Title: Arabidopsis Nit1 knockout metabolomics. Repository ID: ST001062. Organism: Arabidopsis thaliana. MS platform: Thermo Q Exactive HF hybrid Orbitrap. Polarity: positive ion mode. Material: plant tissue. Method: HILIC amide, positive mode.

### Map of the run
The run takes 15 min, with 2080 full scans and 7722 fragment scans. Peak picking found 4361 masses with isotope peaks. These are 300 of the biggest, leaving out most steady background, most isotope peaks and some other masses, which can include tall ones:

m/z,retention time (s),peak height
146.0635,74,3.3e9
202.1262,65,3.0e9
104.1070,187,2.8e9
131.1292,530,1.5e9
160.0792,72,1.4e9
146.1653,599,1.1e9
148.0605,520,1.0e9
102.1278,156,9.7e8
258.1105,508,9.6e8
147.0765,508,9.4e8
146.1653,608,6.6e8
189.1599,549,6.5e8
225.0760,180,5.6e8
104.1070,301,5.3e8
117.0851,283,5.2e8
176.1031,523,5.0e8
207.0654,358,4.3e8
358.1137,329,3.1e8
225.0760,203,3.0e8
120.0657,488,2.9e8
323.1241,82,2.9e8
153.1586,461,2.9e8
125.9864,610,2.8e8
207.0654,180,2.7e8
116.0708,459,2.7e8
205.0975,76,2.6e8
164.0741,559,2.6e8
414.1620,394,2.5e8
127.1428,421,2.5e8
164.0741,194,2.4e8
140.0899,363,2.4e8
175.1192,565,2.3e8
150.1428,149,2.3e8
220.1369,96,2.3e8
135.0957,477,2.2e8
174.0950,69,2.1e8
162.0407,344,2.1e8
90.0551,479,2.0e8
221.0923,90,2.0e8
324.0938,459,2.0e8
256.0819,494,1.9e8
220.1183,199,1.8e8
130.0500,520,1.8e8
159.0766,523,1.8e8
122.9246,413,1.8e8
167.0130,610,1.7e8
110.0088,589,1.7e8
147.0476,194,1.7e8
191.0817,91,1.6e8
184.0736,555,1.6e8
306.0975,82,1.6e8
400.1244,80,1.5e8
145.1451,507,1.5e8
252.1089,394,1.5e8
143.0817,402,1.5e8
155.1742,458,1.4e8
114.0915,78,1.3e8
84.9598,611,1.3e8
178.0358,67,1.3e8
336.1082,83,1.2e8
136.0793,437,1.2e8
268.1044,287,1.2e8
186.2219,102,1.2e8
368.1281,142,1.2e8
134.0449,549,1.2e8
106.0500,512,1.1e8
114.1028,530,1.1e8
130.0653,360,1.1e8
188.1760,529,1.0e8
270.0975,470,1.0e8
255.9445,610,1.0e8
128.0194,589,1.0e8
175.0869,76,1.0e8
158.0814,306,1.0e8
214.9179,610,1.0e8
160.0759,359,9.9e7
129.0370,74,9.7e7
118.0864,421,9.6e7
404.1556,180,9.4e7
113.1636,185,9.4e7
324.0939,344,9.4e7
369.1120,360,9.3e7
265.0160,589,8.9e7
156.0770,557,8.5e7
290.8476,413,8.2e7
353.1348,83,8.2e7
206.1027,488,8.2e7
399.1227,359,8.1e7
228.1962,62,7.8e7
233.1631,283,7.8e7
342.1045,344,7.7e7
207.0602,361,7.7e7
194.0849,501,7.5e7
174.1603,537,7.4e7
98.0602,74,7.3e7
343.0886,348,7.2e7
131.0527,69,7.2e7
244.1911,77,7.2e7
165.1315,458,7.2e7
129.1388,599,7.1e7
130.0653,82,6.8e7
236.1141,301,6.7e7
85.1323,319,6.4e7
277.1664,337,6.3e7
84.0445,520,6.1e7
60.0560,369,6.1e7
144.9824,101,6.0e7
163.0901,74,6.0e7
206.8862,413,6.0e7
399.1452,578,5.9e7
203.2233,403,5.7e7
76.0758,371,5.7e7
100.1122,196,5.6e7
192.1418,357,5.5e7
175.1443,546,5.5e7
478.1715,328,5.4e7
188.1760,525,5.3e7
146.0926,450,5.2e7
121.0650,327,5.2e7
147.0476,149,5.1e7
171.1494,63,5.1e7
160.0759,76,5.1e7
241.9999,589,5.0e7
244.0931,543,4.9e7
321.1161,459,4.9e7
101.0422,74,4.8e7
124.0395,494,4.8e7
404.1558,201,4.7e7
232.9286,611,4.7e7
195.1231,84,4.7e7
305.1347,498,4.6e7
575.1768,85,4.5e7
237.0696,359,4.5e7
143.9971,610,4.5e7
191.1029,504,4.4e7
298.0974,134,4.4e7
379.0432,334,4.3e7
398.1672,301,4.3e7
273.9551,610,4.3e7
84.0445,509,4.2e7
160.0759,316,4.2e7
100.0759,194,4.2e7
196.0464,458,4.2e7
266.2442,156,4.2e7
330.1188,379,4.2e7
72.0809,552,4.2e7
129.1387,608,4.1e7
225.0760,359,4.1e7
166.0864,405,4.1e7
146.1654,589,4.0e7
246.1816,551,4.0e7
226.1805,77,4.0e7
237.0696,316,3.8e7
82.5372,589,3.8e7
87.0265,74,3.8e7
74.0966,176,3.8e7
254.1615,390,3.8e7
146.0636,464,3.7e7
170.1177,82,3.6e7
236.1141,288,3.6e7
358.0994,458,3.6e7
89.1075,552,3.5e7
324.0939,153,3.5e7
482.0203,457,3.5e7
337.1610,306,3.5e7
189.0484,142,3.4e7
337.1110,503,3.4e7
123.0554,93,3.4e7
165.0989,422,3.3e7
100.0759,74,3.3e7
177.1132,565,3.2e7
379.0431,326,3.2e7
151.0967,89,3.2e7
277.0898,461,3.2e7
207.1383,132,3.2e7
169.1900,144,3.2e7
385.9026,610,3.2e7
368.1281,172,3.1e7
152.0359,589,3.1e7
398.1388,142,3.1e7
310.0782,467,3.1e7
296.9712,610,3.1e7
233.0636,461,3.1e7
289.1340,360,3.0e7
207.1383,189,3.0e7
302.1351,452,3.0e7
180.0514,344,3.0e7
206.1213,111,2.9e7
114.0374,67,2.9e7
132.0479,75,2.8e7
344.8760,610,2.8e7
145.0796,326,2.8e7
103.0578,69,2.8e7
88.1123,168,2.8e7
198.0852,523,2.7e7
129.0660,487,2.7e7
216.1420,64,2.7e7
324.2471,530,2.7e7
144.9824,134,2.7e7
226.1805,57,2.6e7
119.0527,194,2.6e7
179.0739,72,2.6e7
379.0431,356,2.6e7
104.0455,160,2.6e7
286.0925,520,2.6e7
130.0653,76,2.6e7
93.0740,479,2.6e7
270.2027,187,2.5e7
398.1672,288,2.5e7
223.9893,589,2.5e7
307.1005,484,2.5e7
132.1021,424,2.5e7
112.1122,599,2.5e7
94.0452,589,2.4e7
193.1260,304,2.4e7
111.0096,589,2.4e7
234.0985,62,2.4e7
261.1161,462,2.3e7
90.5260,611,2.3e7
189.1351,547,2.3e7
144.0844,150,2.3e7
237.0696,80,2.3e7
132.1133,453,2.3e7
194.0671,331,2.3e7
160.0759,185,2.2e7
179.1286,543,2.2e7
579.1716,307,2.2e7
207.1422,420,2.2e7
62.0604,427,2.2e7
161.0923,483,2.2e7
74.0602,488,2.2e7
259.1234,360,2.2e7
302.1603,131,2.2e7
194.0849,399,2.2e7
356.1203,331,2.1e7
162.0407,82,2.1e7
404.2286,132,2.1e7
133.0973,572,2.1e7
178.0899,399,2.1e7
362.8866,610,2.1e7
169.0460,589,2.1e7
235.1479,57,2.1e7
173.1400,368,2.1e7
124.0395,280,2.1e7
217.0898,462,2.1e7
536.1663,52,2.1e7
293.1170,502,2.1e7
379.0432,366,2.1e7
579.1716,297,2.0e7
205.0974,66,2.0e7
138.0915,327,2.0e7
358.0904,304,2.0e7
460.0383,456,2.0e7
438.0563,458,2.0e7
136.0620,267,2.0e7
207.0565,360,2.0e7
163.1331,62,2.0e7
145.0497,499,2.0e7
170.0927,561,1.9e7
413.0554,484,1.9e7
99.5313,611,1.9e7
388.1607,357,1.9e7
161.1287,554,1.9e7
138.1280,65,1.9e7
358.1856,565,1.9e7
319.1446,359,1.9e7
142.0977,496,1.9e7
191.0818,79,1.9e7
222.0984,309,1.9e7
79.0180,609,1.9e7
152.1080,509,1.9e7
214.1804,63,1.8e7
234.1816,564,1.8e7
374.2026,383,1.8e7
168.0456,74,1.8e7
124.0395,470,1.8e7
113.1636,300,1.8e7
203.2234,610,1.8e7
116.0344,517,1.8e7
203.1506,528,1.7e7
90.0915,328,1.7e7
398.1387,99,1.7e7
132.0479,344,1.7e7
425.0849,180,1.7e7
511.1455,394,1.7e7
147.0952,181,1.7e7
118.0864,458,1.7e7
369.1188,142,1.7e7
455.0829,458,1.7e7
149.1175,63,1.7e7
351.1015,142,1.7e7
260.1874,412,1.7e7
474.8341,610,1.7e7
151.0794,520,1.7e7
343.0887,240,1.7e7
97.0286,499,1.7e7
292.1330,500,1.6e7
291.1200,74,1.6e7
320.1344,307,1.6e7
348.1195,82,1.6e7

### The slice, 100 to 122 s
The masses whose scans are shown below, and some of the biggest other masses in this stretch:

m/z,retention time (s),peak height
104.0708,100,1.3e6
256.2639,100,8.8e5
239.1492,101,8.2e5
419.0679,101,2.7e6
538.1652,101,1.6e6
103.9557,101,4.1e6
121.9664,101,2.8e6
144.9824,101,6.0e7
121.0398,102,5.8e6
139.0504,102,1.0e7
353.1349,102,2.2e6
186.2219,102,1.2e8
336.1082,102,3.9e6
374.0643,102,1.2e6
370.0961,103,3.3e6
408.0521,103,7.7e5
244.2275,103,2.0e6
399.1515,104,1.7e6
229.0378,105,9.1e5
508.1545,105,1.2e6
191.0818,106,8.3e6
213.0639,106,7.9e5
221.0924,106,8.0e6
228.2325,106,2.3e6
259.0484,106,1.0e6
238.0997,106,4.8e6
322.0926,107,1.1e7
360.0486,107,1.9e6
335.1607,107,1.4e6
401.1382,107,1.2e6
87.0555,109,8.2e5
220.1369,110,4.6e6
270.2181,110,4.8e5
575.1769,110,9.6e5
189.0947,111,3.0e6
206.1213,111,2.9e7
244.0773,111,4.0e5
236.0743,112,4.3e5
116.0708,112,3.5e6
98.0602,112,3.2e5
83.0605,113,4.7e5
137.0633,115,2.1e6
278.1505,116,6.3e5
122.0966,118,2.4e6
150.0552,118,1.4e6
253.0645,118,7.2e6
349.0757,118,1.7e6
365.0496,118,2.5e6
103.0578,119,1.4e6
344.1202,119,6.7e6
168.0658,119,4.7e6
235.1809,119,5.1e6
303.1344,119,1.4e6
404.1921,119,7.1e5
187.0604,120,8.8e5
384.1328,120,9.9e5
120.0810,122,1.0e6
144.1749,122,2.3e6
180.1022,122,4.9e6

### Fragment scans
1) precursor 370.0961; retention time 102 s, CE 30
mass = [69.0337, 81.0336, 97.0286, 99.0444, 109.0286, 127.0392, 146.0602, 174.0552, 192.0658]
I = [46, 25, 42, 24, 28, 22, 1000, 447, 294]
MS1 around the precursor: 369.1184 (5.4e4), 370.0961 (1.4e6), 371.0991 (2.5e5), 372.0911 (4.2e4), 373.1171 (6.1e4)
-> Likely formula C16H19NO7S ([M+H]+, ion C16H20NO7S+). Estimated probability 0.96.
Peaks:
- m/z 192.0658 C10H10NO3+
- m/z 174.0552 C10H8NO2+
- m/z 146.0602 C9H8NO+
- m/z 97.0286 C5H5O2+
- m/z 69.0337 C4H5O+

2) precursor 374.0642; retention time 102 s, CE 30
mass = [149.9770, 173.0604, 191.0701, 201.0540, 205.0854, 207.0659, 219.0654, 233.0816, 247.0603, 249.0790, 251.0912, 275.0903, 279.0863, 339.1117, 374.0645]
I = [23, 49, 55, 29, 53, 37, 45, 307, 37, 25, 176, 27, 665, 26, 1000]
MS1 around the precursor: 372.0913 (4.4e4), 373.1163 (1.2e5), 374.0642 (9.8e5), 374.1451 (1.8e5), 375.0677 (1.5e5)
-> Composition C16H17KNO7+; not identified further. Another ion of the same compound would help confirm this. Estimated probability 0.98.
Peaks:
- m/z 374.0645 C16H17KNO7+ (precursor)
- m/z 279.0863 C14H15O6+ loss of C2H2KNO
- m/z 251.0912 C13H15O5+
- m/z 247.0603 C13H11O5+
- m/z 233.0816 C13H13O4+
- m/z 219.0654 C12H11O4+
- m/z 207.0659 C11H11O4+
- m/z 205.0854 C12H13O3+
- m/z 201.0540 C12H9O3+
- m/z 191.0701 C11H11O3+
- m/z 173.0604 C11H9O2+

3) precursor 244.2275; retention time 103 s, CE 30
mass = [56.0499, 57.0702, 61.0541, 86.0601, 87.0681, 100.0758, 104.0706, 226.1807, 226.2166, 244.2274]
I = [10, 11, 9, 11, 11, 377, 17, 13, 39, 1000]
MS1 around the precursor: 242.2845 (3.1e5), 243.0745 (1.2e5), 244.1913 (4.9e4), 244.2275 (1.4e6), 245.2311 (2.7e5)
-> Likely formula C14H29NO2 ([M+H]+, ion C14H30NO2+). Estimated probability 0.95.
Peaks:
- m/z 244.2274 C14H30NO2+ (precursor)
- m/z 226.2166 C14H28NO+ loss of H2O
- m/z 104.0706 C4H10NO2+
- m/z 100.0758 C5H10NO+

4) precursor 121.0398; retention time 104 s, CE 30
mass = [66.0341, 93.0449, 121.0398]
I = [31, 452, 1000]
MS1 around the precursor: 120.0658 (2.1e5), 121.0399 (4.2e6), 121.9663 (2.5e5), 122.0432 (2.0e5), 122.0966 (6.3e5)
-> Composition C6H5N2O+; not identified further. Estimated probability 1.00.
Candidates for C6H4N2O [M+H]+, with the chance of each:
- 2-formylpyrrole-1-carbonitrile, N#Cn1cccc1C=O, p=0.04
- pyrrolo[1,2-a]imidazol-5-one, O=C1C=Cc2nccn21, p=0.04
- 5-formyl-1H-pyrrole-2-carbonitrile, N#Cc1ccc(C=O)[nH]1, p=0.04
- other, p=0.88
Peaks:
- m/z 121.0398 C6H5N2O+ (precursor)
- m/z 93.0449 C5H5N2+ loss of CO
- m/z 66.0341 C4H4N+ loss of C2HNO

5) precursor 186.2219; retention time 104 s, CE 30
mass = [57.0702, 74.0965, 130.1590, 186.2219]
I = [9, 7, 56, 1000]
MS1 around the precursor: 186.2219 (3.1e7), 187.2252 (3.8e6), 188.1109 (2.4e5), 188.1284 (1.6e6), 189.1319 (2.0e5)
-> Composition C12H28N+; not identified further. Estimated probability 1.00. Likely class: Organonitrogen compounds.
Peaks:
- m/z 186.2219 C12H28N+ (precursor)
- m/z 130.1590 C8H20N+ loss of C4H8
- m/z 74.0965 C4H12N+
- m/z 57.0702 C4H9+

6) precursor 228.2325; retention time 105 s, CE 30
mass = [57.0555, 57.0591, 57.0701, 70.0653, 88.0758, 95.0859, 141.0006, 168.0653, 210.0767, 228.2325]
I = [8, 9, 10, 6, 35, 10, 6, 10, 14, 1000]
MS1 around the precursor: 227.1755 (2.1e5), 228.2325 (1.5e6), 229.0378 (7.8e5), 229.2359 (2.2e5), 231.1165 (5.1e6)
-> Likely formula C14H29NO ([M+H]+, ion C14H30NO+). Estimated probability 0.96.
Candidates for C14H29NO [M+H]+, with the chance of each:
- Tetradecanamide, CCCCCCCCCCCCCC(N)=O, p=0.25
- NN-Dimethyllauramide, CCCCCCCCCCCC(=O)N(C)C, p=0.07
- 4-decylmorpholine, CCCCCCCCCCN1CCOCC1, p=0.04
- other, p=0.64
Peaks:
- m/z 228.2325 C14H30NO+ (precursor)
- m/z 95.0859 C7H11+
- m/z 88.0758 C4H10NO+
- m/z 70.0653 C4H8N+
- m/z 57.0701 C4H9+

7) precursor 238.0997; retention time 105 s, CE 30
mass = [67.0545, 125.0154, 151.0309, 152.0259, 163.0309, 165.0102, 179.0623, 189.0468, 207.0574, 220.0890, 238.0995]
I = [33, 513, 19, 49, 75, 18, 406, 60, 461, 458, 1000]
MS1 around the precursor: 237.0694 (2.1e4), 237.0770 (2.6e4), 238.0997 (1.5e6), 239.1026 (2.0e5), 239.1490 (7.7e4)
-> C13H16ClNO, seen as [M+H]+. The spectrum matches Ketamine, CNC1(c2ccccc2Cl)CCCCC1=O (MSI level 2). Class: Benzene and substituted derivatives.
Peaks:
- m/z 238.0995 C13H17ClNO+ (precursor)
- m/z 220.0890 C13H15ClN+ loss of H2O
- m/z 207.0574 C12H12ClO+ loss of CH5N
- m/z 189.0468 C12H10Cl+
- m/z 179.0623 C11H12Cl+ loss of C2H5NO
- m/z 165.0102 C9H6ClO+ loss of C4H11N
- m/z 163.0309 C10H8Cl+ loss of C3H9NO
- m/z 152.0259 C8H7ClN+ loss of C5H10O
- m/z 151.0309 C9H8Cl+ loss of C4H9NO
- m/z 125.0154 C7H6Cl+ chlorobenzyl
- m/z 67.0545 C5H7+

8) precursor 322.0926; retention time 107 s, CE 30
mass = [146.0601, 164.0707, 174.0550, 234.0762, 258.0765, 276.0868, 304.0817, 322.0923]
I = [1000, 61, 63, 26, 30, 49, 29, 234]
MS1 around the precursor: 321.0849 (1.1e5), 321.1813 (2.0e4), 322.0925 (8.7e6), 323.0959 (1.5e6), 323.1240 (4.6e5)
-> Composition C15H16NO7+; not identified further. Estimated probability 1.00.
Candidates, with the chance of each:
- O=C1OC2C(O)COC2(O)C1(O)Cc1c[nH]c2cccc(O)c12 as [M+H]+ (in silico), p=0.08
- O=C(OC1=C(CO)N=C2C=CC=CC21)C1OC(O)(CO)C(O)C1O as [M+H-H2O]+, p=0.03
- other, p=0.89
Peaks:
- m/z 322.0923 C15H16NO7+ (precursor)
- m/z 276.0868 C14H14NO5+ loss of CH2O2
- m/z 174.0550 C10H8NO2+
- m/z 164.0707 C9H10NO2+
- m/z 146.0601 C9H8NO+

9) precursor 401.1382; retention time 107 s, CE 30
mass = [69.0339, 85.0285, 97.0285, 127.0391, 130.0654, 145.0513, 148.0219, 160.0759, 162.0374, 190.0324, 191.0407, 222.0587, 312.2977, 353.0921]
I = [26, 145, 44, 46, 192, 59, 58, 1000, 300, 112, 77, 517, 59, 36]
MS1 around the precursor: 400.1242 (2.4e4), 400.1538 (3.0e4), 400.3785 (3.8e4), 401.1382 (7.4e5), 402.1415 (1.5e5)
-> Likely formula C17H21NO7S ([M+NH4]+, ion C17H25N2O7S+). Estimated probability 0.99. Likely class: Indoles and derivatives.
Candidates for C17H21NO7S [M+NH4]+, with the chance of each:
- COn1cc(CC(=O)SC2OC(CO)C(O)C(O)C2O)c2ccccc21 (in silico), p=0.16
- other, p=0.84
Peaks:
- m/z 222.0587 C11H12NO2S+
- m/z 190.0324 C10H8NOS+
- m/z 162.0374 C9H8NS+
- m/z 160.0759 C10H10NO+
- m/z 148.0219 C8H6NS+
- m/z 130.0654 C9H8N+
- m/z 127.0391 C6H7O3+
- m/z 97.0285 C5H5O2+
- m/z 85.0285 C4H5O2+

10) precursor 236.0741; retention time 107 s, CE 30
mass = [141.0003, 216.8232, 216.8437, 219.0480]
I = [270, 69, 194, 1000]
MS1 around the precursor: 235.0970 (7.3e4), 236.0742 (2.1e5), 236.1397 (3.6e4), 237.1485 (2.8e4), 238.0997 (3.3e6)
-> Composition C12H14NO2S+; not identified further. Estimated probability 0.92.
Peaks:
- m/z 219.0480 C12H11O2S+ loss of NH3
- m/z 141.0003 C6H5O2S+ loss of C6H9N

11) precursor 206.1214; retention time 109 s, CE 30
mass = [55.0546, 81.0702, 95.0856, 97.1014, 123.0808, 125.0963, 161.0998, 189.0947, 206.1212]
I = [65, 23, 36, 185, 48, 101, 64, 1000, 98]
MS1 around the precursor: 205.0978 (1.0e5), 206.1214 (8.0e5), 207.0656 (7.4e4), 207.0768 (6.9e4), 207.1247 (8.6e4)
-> Composition C9H20NO2S+; not identified further. Estimated probability 0.99.
Peaks:
- m/z 206.1212 C9H20NO2S+ (precursor)
- m/z 189.0947 C9H17O2S+ loss of NH3
- m/z 161.0998 C8H17OS+ loss of CH3NO
- m/z 125.0963 C8H13O+
- m/z 123.0808 C8H11O+
- m/z 97.1014 C7H13+
- m/z 55.0546 C4H7+

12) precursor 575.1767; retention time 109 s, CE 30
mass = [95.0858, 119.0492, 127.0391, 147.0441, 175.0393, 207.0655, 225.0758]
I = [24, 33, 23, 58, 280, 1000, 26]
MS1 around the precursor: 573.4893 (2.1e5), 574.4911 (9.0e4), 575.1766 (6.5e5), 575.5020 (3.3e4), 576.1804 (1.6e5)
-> Composition C28H31O13+; not identified further. Estimated probability 0.99.
Peaks:
- m/z 207.0655 C11H11O4+
- m/z 175.0393 C10H7O3+
- m/z 147.0441 C9H7O2+

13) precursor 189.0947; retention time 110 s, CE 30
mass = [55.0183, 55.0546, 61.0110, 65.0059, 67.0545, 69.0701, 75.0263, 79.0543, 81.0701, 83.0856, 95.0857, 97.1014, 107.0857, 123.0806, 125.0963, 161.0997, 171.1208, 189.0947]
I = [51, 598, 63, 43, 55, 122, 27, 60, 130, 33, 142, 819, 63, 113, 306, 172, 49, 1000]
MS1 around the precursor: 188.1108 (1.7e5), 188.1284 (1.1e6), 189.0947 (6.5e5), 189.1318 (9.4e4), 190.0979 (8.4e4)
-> Elutes with scan 11, and the two masses fit one molecule, C9H19NO2S, as [M+H]+ there and [M+H-NH3]+ here. That would make the ion C9H17O2S+.
Candidates for C9H18O3S [M+H-H2O]+, with the chance of each:
- C[S+]([O-])CCCCCCCC(=O)O (in silico), p=0.22
- other, p=0.78
Peaks:
- m/z 189.0947 C9H17O2S+ (precursor)
- m/z 161.0997 C8H17OS+ loss of CO
- m/z 125.0963 C8H13O+ loss of CH4OS
- m/z 123.0806 C8H11O+
- m/z 107.0857 C8H11+
- m/z 97.1014 C7H13+ loss of C2H4O2S
- m/z 95.0857 C7H11+ loss of C2H6O2S
- m/z 81.0701 C6H9+
- m/z 79.0543 C6H7+
- m/z 69.0701 C5H9+
- m/z 67.0545 C5H7+
- m/z 65.0059 CH5OS+
- m/z 61.0110 C2H5S+
- m/z 55.0546 C4H7+
- m/z 55.0183 C3H3O+

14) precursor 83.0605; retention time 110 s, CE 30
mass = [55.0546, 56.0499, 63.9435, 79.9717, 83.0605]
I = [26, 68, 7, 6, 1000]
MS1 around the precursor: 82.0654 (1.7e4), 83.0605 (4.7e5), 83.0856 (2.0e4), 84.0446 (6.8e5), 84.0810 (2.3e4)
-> Likely formula C4H6N2 ([M+H]+, ion C4H7N2+). Estimated probability 0.95.
Candidates for C4H6N2 [M+H]+, with the chance of each:
- Fomepizole, Cc1cn[nH]c1, p=0.14
- 4-methylimidazole, Cc1cnc[nH]1, p=0.07
- other, p=0.79
Peaks:
- m/z 83.0605 C4H7N2+ (precursor)
- m/z 56.0499 C3H6N+ loss of HCN

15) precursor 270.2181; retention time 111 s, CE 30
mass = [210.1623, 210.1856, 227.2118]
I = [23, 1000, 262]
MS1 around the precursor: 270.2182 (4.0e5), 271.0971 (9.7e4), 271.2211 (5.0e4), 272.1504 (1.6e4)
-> Likely formula C14H27N3O2 ([M+H]+, ion C14H28N3O2+). Estimated probability 0.89.
Peaks:
- m/z 227.2118 C13H27N2O+ loss of HNCO
- m/z 210.1856 C13H24NO+ loss of CH4N2O

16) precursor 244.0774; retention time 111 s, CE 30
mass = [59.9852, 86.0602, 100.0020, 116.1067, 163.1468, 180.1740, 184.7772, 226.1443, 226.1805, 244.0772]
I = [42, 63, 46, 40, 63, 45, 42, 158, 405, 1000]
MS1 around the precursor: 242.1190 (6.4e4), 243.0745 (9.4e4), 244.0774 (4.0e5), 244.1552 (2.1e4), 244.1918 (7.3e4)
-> Elutes with scan 11, and the two masses fit one molecule, C9H19NO2S, as [M+H]+ there and [M+K]+ here. That would make the ion C9H19KNO2S+.

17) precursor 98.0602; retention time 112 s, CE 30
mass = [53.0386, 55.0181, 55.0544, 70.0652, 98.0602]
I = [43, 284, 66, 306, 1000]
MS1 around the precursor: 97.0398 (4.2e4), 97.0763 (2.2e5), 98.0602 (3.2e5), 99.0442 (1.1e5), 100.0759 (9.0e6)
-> Composition C5H8NO+; not identified further. Another ion of the same compound would help confirm this. Estimated probability 0.98.
Peaks:
- m/z 98.0602 C5H8NO+ (precursor)
- m/z 70.0652 C4H8N+ loss of CO
- m/z 55.0544 C4H7+ loss of HNCO
- m/z 55.0181 C3H3O+ loss of C2H5N
- m/z 53.0386 C4H5+ loss of CH3NO

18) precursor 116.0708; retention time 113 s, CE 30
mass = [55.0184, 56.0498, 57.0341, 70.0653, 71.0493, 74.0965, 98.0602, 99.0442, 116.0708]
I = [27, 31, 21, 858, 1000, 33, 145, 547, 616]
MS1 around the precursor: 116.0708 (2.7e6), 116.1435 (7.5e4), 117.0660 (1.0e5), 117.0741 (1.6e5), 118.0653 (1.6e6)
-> Composition C5H10NO2+; not identified further. Estimated probability 1.00.
Peaks:
- m/z 116.0708 C5H10NO2+ (precursor)
- m/z 99.0442 C5H7O2+ loss of NH3
- m/z 98.0602 C5H8NO+ loss of H2O
- m/z 71.0493 C4H7O+ loss of CH3NO
- m/z 70.0653 C4H8N+ loss of CH2O2

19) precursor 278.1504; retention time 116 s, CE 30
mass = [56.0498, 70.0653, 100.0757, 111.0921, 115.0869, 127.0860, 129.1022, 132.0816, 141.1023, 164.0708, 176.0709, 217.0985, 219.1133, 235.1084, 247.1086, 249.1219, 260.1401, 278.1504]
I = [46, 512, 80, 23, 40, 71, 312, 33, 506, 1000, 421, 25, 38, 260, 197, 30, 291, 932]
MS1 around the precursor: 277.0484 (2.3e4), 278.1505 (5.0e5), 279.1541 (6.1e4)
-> Likely formula C14H19N3O3 ([M+H]+, ion C14H20N3O3+). Estimated probability 0.92.
Peaks:
- m/z 278.1504 C14H20N3O3+ (precursor)
- m/z 260.1401 C14H18N3O2+ loss of H2O
- m/z 247.1086 C13H15N2O3+ loss of CH5N
- m/z 235.1084 C12H15N2O3+ loss of C2H5N
- m/z 176.0709 C10H10NO2+
- m/z 164.0708 C9H10NO2+
- m/z 141.1023 C7H13N2O+
- m/z 129.1022 C6H13N2O+
- m/z 127.0860 C6H11N2O+
- m/z 100.0757 C5H10NO+
- m/z 70.0653 C4H8N+
- m/z 56.0498 C3H6N+

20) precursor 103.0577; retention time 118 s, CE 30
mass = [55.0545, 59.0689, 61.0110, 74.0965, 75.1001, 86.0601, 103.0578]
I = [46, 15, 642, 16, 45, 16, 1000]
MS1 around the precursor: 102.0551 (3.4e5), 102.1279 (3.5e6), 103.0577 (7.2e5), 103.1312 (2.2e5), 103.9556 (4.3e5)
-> Composition C5H11S+; not identified further. Estimated probability 1.00.
Candidates for C5H12OS [M+H-H2O]+, with the chance of each:
- 4-methylsulanylbutan-2-ol, CSCCC(C)O, p=0.21
- 4-(Methylthio)butanol, CSCCCCO, p=0.07
- other, p=0.72
Peaks:
- m/z 103.0578 C5H11S+ (precursor)
- m/z 61.0110 C2H5S+ loss of C3H6
- m/z 55.0545 C4H7+ loss of CH4S

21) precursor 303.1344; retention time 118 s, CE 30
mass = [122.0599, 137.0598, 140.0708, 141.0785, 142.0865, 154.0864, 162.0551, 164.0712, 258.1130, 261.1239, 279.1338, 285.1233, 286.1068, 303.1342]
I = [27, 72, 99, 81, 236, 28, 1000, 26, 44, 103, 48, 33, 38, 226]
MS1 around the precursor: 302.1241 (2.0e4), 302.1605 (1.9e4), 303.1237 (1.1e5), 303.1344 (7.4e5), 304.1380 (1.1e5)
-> Likely formula C16H18N2O4 ([M+H]+, ion C16H19N2O4+). Estimated probability 0.85.
Peaks:
- m/z 303.1342 C16H19N2O4+ (precursor)
- m/z 261.1239 C14H17N2O3+ loss of C2H2O
- m/z 258.1130 C15H16NO3+ loss of CH3NO
- m/z 162.0551 C9H8NO2+
- m/z 142.0865 C7H12NO2+
- m/z 140.0708 C7H10NO2+
- m/z 137.0598 C8H9O2+

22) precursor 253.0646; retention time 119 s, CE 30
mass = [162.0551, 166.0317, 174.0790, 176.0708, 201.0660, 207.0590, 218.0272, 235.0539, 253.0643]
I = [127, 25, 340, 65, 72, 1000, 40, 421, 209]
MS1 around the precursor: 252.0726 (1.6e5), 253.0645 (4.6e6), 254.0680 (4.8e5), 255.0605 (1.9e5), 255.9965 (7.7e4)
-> Likely formula C11H12N2O3S ([M+H]+, ion C11H13N2O3S+). Estimated probability 0.96.
Peaks:
- m/z 253.0643 C11H13N2O3S+ (precursor)
- m/z 235.0539 C11H11N2O2S+ loss of H2O
- m/z 207.0590 C10H11N2OS+ loss of CH2O2
- m/z 201.0660 C11H9N2O2+
- m/z 176.0708 C10H10NO2+ loss of CH3NOS
- m/z 174.0790 C10H10N2O+•
- m/z 162.0551 C9H8NO2+ loss of C2H5NOS

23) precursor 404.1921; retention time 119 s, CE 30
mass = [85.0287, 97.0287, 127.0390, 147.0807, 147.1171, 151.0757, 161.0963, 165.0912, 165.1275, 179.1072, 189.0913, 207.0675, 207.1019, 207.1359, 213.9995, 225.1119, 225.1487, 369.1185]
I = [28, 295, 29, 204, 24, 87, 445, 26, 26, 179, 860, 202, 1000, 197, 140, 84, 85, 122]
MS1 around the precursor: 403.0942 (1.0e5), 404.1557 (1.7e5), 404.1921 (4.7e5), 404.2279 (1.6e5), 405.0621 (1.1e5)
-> Composition C18H30NO9+; not identified further. Estimated probability 0.99.
Peaks:
- m/z 225.1487 C13H21O3+
- m/z 225.1119 C12H17O4+
- m/z 213.9995 C7H4NO7+
- m/z 207.1019 C12H15O3+
- m/z 207.0675 C14H9NO+•
- m/z 189.0913 C12H13O2+
- m/z 179.1072 C11H15O2+
- m/z 161.0963 C11H13O+
- m/z 151.0757 C9H11O2+
- m/z 147.0807 C10H11O+
- m/z 97.0287 C5H5O2+

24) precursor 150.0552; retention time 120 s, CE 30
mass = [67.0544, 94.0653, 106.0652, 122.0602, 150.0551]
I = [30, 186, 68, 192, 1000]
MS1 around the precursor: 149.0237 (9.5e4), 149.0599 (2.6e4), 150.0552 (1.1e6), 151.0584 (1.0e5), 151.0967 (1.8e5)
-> Composition C8H8NO2+; not identified further. Estimated probability 1.00. Likely class: Pyridines and derivatives.
Peaks:
- m/z 150.0551 C8H8NO2+ (precursor)
- m/z 122.0602 C7H8NO+ loss of CO
- m/z 106.0652 C7H8N+ loss of CO2
- m/z 94.0653 C6H8N+ loss of C2O2
- m/z 67.0544 C5H7+ loss of C3HNO2

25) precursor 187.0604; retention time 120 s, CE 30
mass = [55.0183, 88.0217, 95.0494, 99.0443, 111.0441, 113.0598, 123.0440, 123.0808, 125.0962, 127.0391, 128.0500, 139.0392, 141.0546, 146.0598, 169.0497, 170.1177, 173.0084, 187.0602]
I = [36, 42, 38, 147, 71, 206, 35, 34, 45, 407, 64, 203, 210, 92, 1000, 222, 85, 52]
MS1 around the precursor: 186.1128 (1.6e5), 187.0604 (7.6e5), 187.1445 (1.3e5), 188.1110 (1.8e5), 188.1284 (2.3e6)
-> Likely formula C8H10O5 ([M+H]+, ion C8H11O5+). Estimated probability 0.82.
Peaks:
- m/z 187.0602 C8H11O5+ (precursor)
- m/z 169.0497 C8H9O4+ loss of H2O
- m/z 141.0546 C7H9O3+ loss of CH2O2
- m/z 139.0392 C7H7O3+ loss of CH4O2
- m/z 127.0391 C6H7O3+ loss of C2H4O2
- m/z 113.0598 C6H9O2+ loss of C2H2O3
- m/z 111.0441 C6H7O2+ loss of C2H4O3
- m/z 99.0443 C5H7O2+ loss of C3H4O3

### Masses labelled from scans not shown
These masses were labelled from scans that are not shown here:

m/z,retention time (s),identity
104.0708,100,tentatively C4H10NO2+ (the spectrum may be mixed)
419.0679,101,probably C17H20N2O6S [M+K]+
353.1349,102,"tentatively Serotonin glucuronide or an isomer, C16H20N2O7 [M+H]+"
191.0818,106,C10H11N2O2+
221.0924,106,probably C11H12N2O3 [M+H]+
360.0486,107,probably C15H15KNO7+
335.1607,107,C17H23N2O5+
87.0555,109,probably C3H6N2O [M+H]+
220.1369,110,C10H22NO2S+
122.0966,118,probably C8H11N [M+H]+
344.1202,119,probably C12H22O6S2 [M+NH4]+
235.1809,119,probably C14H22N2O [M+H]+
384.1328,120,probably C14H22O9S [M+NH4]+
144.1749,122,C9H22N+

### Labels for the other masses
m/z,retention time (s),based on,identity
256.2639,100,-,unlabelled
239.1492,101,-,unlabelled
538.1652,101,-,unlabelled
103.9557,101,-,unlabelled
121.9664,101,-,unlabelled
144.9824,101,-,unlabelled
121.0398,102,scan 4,C6H5N2O+
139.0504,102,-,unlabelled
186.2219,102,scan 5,C12H28N+
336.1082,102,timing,probably [M+H-NH3]+ of the molecule that gives 353.1349 (tentatively Serotonin glucuronide or an isomer)
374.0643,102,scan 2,probably C16H17KNO7+
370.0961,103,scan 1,probably C16H19NO7S [M+H]+
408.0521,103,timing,probably [M+K]+ of the molecule that gives 370.0961 (C16H19NO7S)
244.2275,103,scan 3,probably C14H29NO2 [M+H]+
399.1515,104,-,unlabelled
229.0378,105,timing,probably [M+K]+ of the molecule that gives 191.0818 (C10H10N2O2)
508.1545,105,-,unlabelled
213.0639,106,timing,probably [M+Na]+ of the molecule that gives 191.0818 (C10H10N2O2)
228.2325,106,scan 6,probably C14H29NO [M+H]+
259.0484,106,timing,probably [M+K]+ of the molecule that gives 221.0924 (C11H12N2O3)
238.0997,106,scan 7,"putatively Ketamine, C13H16ClNO [M+H]+"
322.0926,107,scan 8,C15H16NO7+
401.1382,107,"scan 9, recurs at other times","probably C17H21NO7S [M+NH4]+ (perhaps background, or a peak's tail)"
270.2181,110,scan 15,probably C14H27N3O2 [M+H]+
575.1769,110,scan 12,C28H31O13+
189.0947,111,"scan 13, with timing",probably [M+H-NH3]+ of the molecule that gives 206.1213 (C9H19NO2S)
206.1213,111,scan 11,"C9H20NO2S+, which with 244.0773 and 189.0947 fits [M+H]+ of C9H19NO2S"
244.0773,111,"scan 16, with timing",probably [M+K]+ of the molecule that gives 206.1213 (C9H19NO2S)
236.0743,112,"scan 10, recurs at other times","C12H14NO2S+ (perhaps background, or a peak's tail)"
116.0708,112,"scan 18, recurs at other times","C5H10NO2+ (perhaps background, or a peak's tail)"
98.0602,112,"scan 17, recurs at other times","probably C5H8NO+ (perhaps background, or a peak's tail)"
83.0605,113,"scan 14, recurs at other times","probably C4H6N2 [M+H]+ (perhaps background, or a peak's tail)"
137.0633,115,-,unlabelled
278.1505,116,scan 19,probably C14H19N3O3 [M+H]+
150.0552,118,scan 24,C8H8NO2+
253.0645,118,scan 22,probably C11H12N2O3S [M+H]+
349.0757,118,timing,probably [M+Na]+ of the molecule that gives 344.1202 (C12H22O6S2)
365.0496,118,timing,probably [M+K]+ of the molecule that gives 344.1202 (C12H22O6S2)
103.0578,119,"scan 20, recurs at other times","C5H11S+ (perhaps background, or a peak's tail)"
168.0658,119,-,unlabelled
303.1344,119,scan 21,probably C16H18N2O4 [M+H]+
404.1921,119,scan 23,C18H30NO9+
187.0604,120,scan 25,probably C8H10O5 [M+H]+
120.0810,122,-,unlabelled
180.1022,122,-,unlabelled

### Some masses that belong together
- At 102 s, 2 masses probably come from one molecule, tentatively Serotonin glucuronide or an isomer (C16H20N2O7): 353.1349 [M+H]+ and 336.1082 [M+H-NH3]+.
- At 103 s, 2 masses probably come from one molecule, C16H19NO7S: 370.0961 [M+H]+ and 408.0521 [M+K]+.
- At 106 s, 2 masses probably come from one molecule, C11H12N2O3: 221.0924 [M+H]+ and 259.0484 [M+K]+.
- At 106 s, 3 masses probably come from one molecule, C10H10N2O2: 191.0818 [M+H]+, 213.0639 [M+Na]+ and 229.0378 [M+K]+.
- At 111 s, 3 masses probably come from one molecule, C9H19NO2S: 206.1213 [M+H]+, 244.0773 [M+K]+ and 189.0947 [M+H-NH3]+.
- At 119 s, 3 masses probably come from one molecule, C12H22O6S2: 344.1202 [M+NH4]+, 349.0757 [M+Na]+ and 365.0496 [M+K]+.